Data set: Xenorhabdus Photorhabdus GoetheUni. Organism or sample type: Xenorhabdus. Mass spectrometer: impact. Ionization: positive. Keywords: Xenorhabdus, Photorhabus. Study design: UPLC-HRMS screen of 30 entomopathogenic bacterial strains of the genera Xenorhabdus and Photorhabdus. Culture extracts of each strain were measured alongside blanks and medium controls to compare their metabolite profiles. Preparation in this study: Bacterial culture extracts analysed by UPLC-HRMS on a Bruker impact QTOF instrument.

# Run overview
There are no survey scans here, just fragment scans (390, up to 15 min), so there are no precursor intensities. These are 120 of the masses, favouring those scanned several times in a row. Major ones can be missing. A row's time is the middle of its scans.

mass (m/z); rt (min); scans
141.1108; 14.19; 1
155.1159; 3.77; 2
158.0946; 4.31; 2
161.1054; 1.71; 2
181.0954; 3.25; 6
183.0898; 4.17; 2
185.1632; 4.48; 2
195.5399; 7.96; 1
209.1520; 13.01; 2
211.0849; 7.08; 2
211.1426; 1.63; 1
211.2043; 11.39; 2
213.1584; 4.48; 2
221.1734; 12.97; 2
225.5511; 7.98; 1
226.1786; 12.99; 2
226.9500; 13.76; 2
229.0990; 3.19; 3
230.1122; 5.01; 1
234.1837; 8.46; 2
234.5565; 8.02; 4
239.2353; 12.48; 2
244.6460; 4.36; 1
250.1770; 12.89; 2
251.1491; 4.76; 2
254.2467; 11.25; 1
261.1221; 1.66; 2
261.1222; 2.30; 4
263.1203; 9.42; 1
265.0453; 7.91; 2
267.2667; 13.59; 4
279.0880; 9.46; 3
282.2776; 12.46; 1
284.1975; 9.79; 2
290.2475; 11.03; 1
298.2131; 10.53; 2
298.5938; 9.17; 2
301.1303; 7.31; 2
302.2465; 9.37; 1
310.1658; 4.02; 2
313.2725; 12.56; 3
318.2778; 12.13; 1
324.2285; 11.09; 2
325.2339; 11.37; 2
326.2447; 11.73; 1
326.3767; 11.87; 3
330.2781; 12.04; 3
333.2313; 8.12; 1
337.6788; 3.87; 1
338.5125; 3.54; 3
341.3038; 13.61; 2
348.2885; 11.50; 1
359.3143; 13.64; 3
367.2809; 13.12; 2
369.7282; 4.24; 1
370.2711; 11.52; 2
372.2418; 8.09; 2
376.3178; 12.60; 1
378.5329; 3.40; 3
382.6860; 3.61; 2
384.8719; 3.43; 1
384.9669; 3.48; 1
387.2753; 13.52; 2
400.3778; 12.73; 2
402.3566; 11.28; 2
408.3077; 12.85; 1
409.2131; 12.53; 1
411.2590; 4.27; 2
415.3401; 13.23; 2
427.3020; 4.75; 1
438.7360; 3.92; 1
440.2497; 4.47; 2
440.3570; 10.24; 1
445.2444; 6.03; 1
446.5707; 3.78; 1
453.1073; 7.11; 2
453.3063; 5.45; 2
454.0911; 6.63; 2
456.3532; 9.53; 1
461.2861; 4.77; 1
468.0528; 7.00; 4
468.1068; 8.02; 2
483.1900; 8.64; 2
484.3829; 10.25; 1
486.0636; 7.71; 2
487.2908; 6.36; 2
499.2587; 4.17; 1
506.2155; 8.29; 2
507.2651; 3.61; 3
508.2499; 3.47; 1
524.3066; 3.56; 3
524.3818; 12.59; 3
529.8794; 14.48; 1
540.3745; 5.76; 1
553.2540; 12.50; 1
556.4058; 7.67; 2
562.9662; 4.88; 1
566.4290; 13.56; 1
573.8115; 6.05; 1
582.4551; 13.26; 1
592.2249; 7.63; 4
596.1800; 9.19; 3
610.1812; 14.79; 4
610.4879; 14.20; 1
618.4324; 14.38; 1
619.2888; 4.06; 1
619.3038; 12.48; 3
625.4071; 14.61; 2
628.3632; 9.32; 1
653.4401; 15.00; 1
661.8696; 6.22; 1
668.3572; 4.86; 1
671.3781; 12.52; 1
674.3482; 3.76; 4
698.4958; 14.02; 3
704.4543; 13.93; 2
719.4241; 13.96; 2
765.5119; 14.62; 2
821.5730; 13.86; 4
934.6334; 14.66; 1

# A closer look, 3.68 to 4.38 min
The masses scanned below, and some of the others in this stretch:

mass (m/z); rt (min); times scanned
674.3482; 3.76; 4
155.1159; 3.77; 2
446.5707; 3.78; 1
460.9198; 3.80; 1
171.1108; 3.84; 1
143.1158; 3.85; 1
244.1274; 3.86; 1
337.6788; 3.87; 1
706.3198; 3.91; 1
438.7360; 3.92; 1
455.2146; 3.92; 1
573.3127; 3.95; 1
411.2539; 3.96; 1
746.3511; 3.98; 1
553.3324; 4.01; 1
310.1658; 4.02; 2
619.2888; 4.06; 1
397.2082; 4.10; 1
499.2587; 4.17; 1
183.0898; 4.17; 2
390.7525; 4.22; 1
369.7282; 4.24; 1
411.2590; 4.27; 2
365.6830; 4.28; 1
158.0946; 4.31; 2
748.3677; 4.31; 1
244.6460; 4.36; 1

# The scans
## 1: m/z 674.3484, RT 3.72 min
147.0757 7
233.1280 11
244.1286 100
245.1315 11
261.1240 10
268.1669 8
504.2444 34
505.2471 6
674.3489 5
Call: Tentatively CC(N)C(=O)NC(C(=O)N1CCCC1C(=O)NC(Cc1ccc(O)cc1)C(=O)N1CCCC1C(=O)NC(CCC(N)=O)C(=O)O)C(C)C or a related isomer (C32H47N7O9, [M+H]+). (p = 0.51).
Peak assignments:
  147.0757 = C5H11N2O3+
  261.1240 = C19H17O+
  268.1669 = C18H22NO+
  674.3489 = C32H48N7O9+ (precursor)

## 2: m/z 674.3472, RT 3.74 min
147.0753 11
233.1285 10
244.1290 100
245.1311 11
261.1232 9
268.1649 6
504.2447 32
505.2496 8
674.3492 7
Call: Tentatively CC(N)C(=O)NC(C(=O)N1CCCC1C(=O)NC(Cc1ccc(O)cc1)C(=O)N1CCCC1C(=O)NC(CCC(N)=O)C(=O)O)C(C)C or a related isomer (C32H47N7O9, [M+H]+). (p = 0.51).
Peak assignments:
  147.0753 = C5H11N2O3+
  674.3492 = C32H48N7O9+ (precursor)

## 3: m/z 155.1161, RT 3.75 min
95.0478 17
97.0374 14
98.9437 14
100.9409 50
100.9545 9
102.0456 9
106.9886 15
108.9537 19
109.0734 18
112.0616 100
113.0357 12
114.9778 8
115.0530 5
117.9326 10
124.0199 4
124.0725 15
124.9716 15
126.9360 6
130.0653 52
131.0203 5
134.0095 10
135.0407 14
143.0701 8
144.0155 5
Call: Best ion formula, uncertain: C8H15N2O+. A better scan would help confirm this. Some main peaks are unassigned, so the spectrum may be mixed.

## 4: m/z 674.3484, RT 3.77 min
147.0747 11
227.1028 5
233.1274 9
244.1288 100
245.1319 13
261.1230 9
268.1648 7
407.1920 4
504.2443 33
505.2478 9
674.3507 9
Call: Tentatively CC(N)C(=O)NC(C(=O)N1CCCC1C(=O)NC(Cc1ccc(O)cc1)C(=O)N1CCCC1C(=O)NC(CCC(N)=O)C(=O)O)C(C)C or a related isomer (C32H47N7O9, [M+H]+). (p = 0.51).
Peak assignments:
  147.0747 = C5H11N2O3+
  233.1274 = C13H17N2O2+
  674.3507 = C32H48N7O9+ (precursor)

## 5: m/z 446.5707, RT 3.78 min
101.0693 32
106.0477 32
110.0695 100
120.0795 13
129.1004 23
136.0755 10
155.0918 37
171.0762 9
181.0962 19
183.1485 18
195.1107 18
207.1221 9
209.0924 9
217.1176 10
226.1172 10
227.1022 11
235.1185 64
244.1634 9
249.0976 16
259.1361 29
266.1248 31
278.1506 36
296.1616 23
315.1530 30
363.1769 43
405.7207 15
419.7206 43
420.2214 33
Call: Small ions: 106.0477 C3H8NO3+, 101.0693 C4H9N2O+.

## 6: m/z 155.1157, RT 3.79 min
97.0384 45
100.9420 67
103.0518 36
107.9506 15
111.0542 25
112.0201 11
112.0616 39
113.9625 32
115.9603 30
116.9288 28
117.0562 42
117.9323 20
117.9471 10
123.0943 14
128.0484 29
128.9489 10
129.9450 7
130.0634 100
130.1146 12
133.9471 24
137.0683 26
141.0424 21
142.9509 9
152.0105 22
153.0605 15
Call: Best ion formula, uncertain: C8H15N2O+. A better scan would help confirm this. Some main peaks are unassigned, so the spectrum may be mixed.

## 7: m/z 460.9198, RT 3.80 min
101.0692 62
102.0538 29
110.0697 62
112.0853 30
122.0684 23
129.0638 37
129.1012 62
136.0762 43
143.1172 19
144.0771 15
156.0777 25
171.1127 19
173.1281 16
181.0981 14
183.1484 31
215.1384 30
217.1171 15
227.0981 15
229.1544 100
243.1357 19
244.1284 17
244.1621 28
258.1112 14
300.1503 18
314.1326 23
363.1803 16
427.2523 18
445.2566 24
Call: Small ions: 102.0538 C4H8NO2+, 101.0692 C4H9N2O+.

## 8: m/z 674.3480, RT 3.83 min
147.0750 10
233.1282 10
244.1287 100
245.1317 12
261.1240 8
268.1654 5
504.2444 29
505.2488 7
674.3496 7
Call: Tentatively CC(N)C(=O)NC(C(=O)N1CCCC1C(=O)NC(Cc1ccc(O)cc1)C(=O)N1CCCC1C(=O)NC(CCC(N)=O)C(=O)O)C(C)C or a related isomer (C32H47N7O9, [M+H]+). (p = 0.51).
Peak assignments:
  147.0750 = C5H11N2O3+
  261.1240 = C19H17O+
  674.3496 = C32H48N7O9+ (precursor)

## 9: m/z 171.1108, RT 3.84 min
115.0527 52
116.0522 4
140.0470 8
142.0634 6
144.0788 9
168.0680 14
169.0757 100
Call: Best ion formula, uncertain: C8H15N2O2+. Some main peaks are unassigned, so the spectrum may be mixed.

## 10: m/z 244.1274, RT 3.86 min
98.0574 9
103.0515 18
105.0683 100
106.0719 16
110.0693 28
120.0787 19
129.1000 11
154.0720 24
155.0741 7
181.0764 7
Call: Tentative formulas, best first: C10H18N3O4+ 0.42.

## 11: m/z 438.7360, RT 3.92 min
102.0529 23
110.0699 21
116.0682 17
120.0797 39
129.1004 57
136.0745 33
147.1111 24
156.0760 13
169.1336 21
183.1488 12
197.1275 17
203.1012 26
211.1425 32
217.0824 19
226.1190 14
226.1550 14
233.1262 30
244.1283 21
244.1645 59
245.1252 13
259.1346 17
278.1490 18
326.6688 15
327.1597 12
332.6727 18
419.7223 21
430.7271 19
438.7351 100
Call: Small ions: 169.1336 C9H17N2O+, 116.0682 C5H10NO2+, 102.0529 C4H8NO2+.

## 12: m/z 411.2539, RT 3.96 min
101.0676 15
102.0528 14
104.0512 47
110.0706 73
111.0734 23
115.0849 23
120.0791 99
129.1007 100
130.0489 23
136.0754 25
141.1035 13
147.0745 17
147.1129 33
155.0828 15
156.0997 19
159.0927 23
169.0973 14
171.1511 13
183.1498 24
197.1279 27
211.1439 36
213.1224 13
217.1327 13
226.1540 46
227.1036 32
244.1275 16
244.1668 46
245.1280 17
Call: Small ions: 115.0849 C5H11N2O+, 102.0528 C4H8NO2+.

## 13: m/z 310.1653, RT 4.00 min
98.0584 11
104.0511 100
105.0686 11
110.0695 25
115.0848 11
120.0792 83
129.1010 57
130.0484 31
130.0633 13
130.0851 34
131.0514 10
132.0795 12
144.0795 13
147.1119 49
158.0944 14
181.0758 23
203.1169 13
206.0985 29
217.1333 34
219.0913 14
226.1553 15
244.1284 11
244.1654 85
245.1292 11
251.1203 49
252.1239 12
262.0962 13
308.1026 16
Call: Small ions: 115.0848 C5H11N2O+.

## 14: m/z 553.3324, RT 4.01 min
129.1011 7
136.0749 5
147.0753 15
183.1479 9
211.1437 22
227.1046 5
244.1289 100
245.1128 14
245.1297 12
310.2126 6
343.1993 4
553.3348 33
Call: Tentatively CC(C)CC(N)C(=O)N1CCCC1C(=O)NC(C(=O)N1CCCC1C(=O)NC(CCC(N)=O)C(=O)O)C(C)C or a related isomer (C26H44N6O7, [M+H]+). (p = 0.51).
Peak assignments:
  129.1011 = C6H13N2O+
  136.0749 = C8H10NO+
  147.0753 = C5H11N2O3+
  183.1479 = C10H19N2O+
  227.1046 = C15H15O2+
  553.3348 = C26H45N6O7+ (precursor)

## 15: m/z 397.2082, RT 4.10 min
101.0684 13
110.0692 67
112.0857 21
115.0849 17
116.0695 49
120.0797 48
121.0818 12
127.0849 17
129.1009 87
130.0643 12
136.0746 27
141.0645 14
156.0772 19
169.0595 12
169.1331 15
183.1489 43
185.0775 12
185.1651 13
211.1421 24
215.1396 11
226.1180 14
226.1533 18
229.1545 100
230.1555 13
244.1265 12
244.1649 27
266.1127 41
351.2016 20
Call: Likely formula C18H28N4O6 ([M+H]+, ion C18H29N4O6+). (p = 0.71).
Peak assignments:
  101.0684 = C4H9N2O+
  110.0692 = C5H8N3+
  112.0857 = C5H10N3+
  115.0849 = C5H11N2O+
  116.0695 = C5H10NO2+
  120.0797 = C8H10N+
  127.0849 = C6H11N2O+
  129.1009 = C6H13N2O+
  130.0643 = C9H8N+
  136.0746 = C8H10NO+
  141.0645 = C6H9N2O2+
  169.0595 = C7H9N2O3+
  169.1331 = C9H17N2O+
  183.1489 = C10H19N2O+
  185.1651 = C10H21N2O+
  211.1421 = C11H19N2O2+ (C7H10N2O4 lost)
  226.1533 = C11H20N3O2+ (C7H9NO4 lost)
  244.1265 = C10H18N3O4+ (C8H11NO2 lost)
  351.2016 = C17H27N4O4+ (CH2O2 lost)

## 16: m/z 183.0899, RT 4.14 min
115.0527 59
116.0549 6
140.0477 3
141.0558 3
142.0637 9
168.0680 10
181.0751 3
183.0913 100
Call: Harman, Cc1nccc2c1[nH]c1ccccc12; C12H10N2, [M+H]+. No standard was run. (p = 0.92). Class: Harmala alkaloids.
Peak assignments:
  115.0527 = C9H7+ (C3H4N2 lost)
  140.0477 = C10H6N+ (C2H5N lost)
  142.0637 = C10H8N+ (C2H3N lost)
  183.0913 = C12H11N2+ (precursor)
Chance of each structure for C12H10N2 [M+H]+:
  Harman, Cc1nccc2c1[nH]c1ccccc12: 92%
  none of these: 8%

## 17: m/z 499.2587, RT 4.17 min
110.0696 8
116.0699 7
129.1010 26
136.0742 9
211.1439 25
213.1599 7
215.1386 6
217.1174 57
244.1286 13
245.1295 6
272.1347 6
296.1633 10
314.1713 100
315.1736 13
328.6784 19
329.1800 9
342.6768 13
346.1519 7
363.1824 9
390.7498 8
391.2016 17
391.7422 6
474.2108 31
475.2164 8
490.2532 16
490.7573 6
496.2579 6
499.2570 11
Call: Small ions: 116.0699 C5H10NO2+.

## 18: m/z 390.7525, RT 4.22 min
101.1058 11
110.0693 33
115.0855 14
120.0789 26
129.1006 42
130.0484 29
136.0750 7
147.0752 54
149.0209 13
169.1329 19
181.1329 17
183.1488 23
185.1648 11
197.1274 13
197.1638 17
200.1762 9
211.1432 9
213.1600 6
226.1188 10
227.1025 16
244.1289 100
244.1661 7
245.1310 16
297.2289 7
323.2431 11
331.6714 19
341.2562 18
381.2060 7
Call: Small ions: 115.0855 C5H11N2O+, 101.1058 C5H13N2+.

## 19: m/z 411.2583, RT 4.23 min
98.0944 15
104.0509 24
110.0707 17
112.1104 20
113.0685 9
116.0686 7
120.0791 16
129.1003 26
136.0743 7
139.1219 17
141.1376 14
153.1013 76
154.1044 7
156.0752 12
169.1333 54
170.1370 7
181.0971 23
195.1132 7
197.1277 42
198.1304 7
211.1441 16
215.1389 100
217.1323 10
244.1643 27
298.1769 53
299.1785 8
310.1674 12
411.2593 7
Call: Likely formula C20H34N4O5 ([M+H]+, ion C20H35N4O5+). (p = 0.83).
Peak assignments:
  98.0944 = C6H12N+
  110.0707 = C5H8N3+
  112.1104 = C7H14N+
  113.0685 = C5H9N2O+
  116.0686 = C5H10NO2+
  120.0791 = C8H10N+
  129.1003 = C6H13N2O+
  136.0743 = C8H10NO+
  139.1219 = C8H15N2+
  141.1376 = C8H17N2+
  153.1013 = C8H13N2O+
  156.0752 = C6H10N3O2+
  169.1333 = C9H17N2O+
  181.0971 = C9H13N2O2+
  197.1277 = C10H17N2O2+
  217.1323 = C13H17N2O+ (C7H18N2O4 lost)
  244.1643 = C11H22N3O3+ (C9H13NO2 lost)
  298.1769 = C19H24NO2+
  411.2593 = C20H35N4O5+ (precursor)

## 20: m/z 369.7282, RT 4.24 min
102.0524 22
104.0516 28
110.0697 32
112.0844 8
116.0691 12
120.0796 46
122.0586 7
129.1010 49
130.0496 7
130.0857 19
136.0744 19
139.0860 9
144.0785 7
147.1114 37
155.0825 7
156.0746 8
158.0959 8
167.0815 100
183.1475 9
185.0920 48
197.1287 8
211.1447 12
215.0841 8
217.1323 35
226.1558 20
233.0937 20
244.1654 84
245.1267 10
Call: Small ions: 116.0691 C5H10NO2+, 102.0524 C4H8NO2+.

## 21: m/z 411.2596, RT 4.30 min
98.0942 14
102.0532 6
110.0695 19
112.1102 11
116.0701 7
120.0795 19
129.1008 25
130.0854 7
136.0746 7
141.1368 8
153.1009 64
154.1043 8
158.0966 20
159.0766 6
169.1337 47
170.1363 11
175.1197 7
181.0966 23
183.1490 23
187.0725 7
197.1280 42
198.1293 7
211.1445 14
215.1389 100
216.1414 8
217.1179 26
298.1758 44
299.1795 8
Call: Likely formula C20H34N4O5 ([M+H]+, ion C20H35N4O5+). (p = 0.83).
Peak assignments:
  98.0942 = C6H12N+
  102.0532 = C4H8NO2+
  110.0695 = C5H8N3+
  112.1102 = C7H14N+
  116.0701 = C5H10NO2+
  120.0795 = C8H10N+
  129.1008 = C6H13N2O+
  130.0854 = C6H12NO2+
  136.0746 = C8H10NO+
  141.1368 = C8H17N2+
  153.1009 = C8H13N2O+
  158.0966 = C11H12N+
  159.0766 = C6H11N2O3+
  169.1337 = C9H17N2O+
  175.1197 = C11H15N2+
  181.0966 = C9H13N2O2+
  183.1490 = C10H19N2O+
  187.0725 = C12H11O2+
  197.1280 = C10H17N2O2+

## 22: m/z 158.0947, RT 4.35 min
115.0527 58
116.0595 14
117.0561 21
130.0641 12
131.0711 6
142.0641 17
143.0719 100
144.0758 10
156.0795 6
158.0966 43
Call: The ion is C11H12N+. (p = 1.00).
Peak assignments:
  115.0527 = C9H7+ (C2H5N lost)
  130.0641 = C9H8N+ (C2H4 lost)
  142.0641 = C10H8N+ (CH4 lost)
  158.0966 = C11H12N+ (precursor)

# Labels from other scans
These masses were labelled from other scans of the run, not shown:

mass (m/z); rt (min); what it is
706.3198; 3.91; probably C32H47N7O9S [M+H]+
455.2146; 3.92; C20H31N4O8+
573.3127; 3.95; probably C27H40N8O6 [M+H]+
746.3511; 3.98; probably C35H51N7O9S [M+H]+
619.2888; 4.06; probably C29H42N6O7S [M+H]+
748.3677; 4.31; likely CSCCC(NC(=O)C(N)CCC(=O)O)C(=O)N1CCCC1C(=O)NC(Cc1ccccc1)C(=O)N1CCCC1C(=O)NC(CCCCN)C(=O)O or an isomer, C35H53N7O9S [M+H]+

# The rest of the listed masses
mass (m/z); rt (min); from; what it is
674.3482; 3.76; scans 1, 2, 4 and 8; tentatively CC(N)C(=O)NC(C(=O)N1CCCC1C(=O)NC(Cc1ccc(O)cc1)C(=O)N1CCCC1C(=O)NC(CCC(N)=O)C(=O)O)C(C)C or an isomer, C32H47N7O9 [M+H]+
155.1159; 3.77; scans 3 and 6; tentatively C8H15N2O+ (the spectrum may be mixed)
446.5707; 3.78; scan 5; unlabelled
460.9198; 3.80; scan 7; unlabelled
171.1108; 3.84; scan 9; tentatively C8H15N2O2+ (the spectrum may be mixed)
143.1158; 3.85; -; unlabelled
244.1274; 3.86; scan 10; unlabelled
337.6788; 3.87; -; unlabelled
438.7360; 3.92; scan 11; unlabelled
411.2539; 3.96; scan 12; unlabelled
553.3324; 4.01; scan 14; tentatively CC(C)CC(N)C(=O)N1CCCC1C(=O)NC(C(=O)N1CCCC1C(=O)NC(CCC(N)=O)C(=O)O)C(C)C or an isomer, C26H44N6O7 [M+H]+
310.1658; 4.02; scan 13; unlabelled
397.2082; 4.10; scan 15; probably C18H28N4O6 [M+H]+
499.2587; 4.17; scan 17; unlabelled
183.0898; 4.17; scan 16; Harman, C12H10N2 [M+H]+
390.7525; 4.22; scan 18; unlabelled
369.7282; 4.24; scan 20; unlabelled
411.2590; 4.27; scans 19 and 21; probably C20H34N4O5 [M+H]+
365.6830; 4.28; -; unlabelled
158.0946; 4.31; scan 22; C11H12N+
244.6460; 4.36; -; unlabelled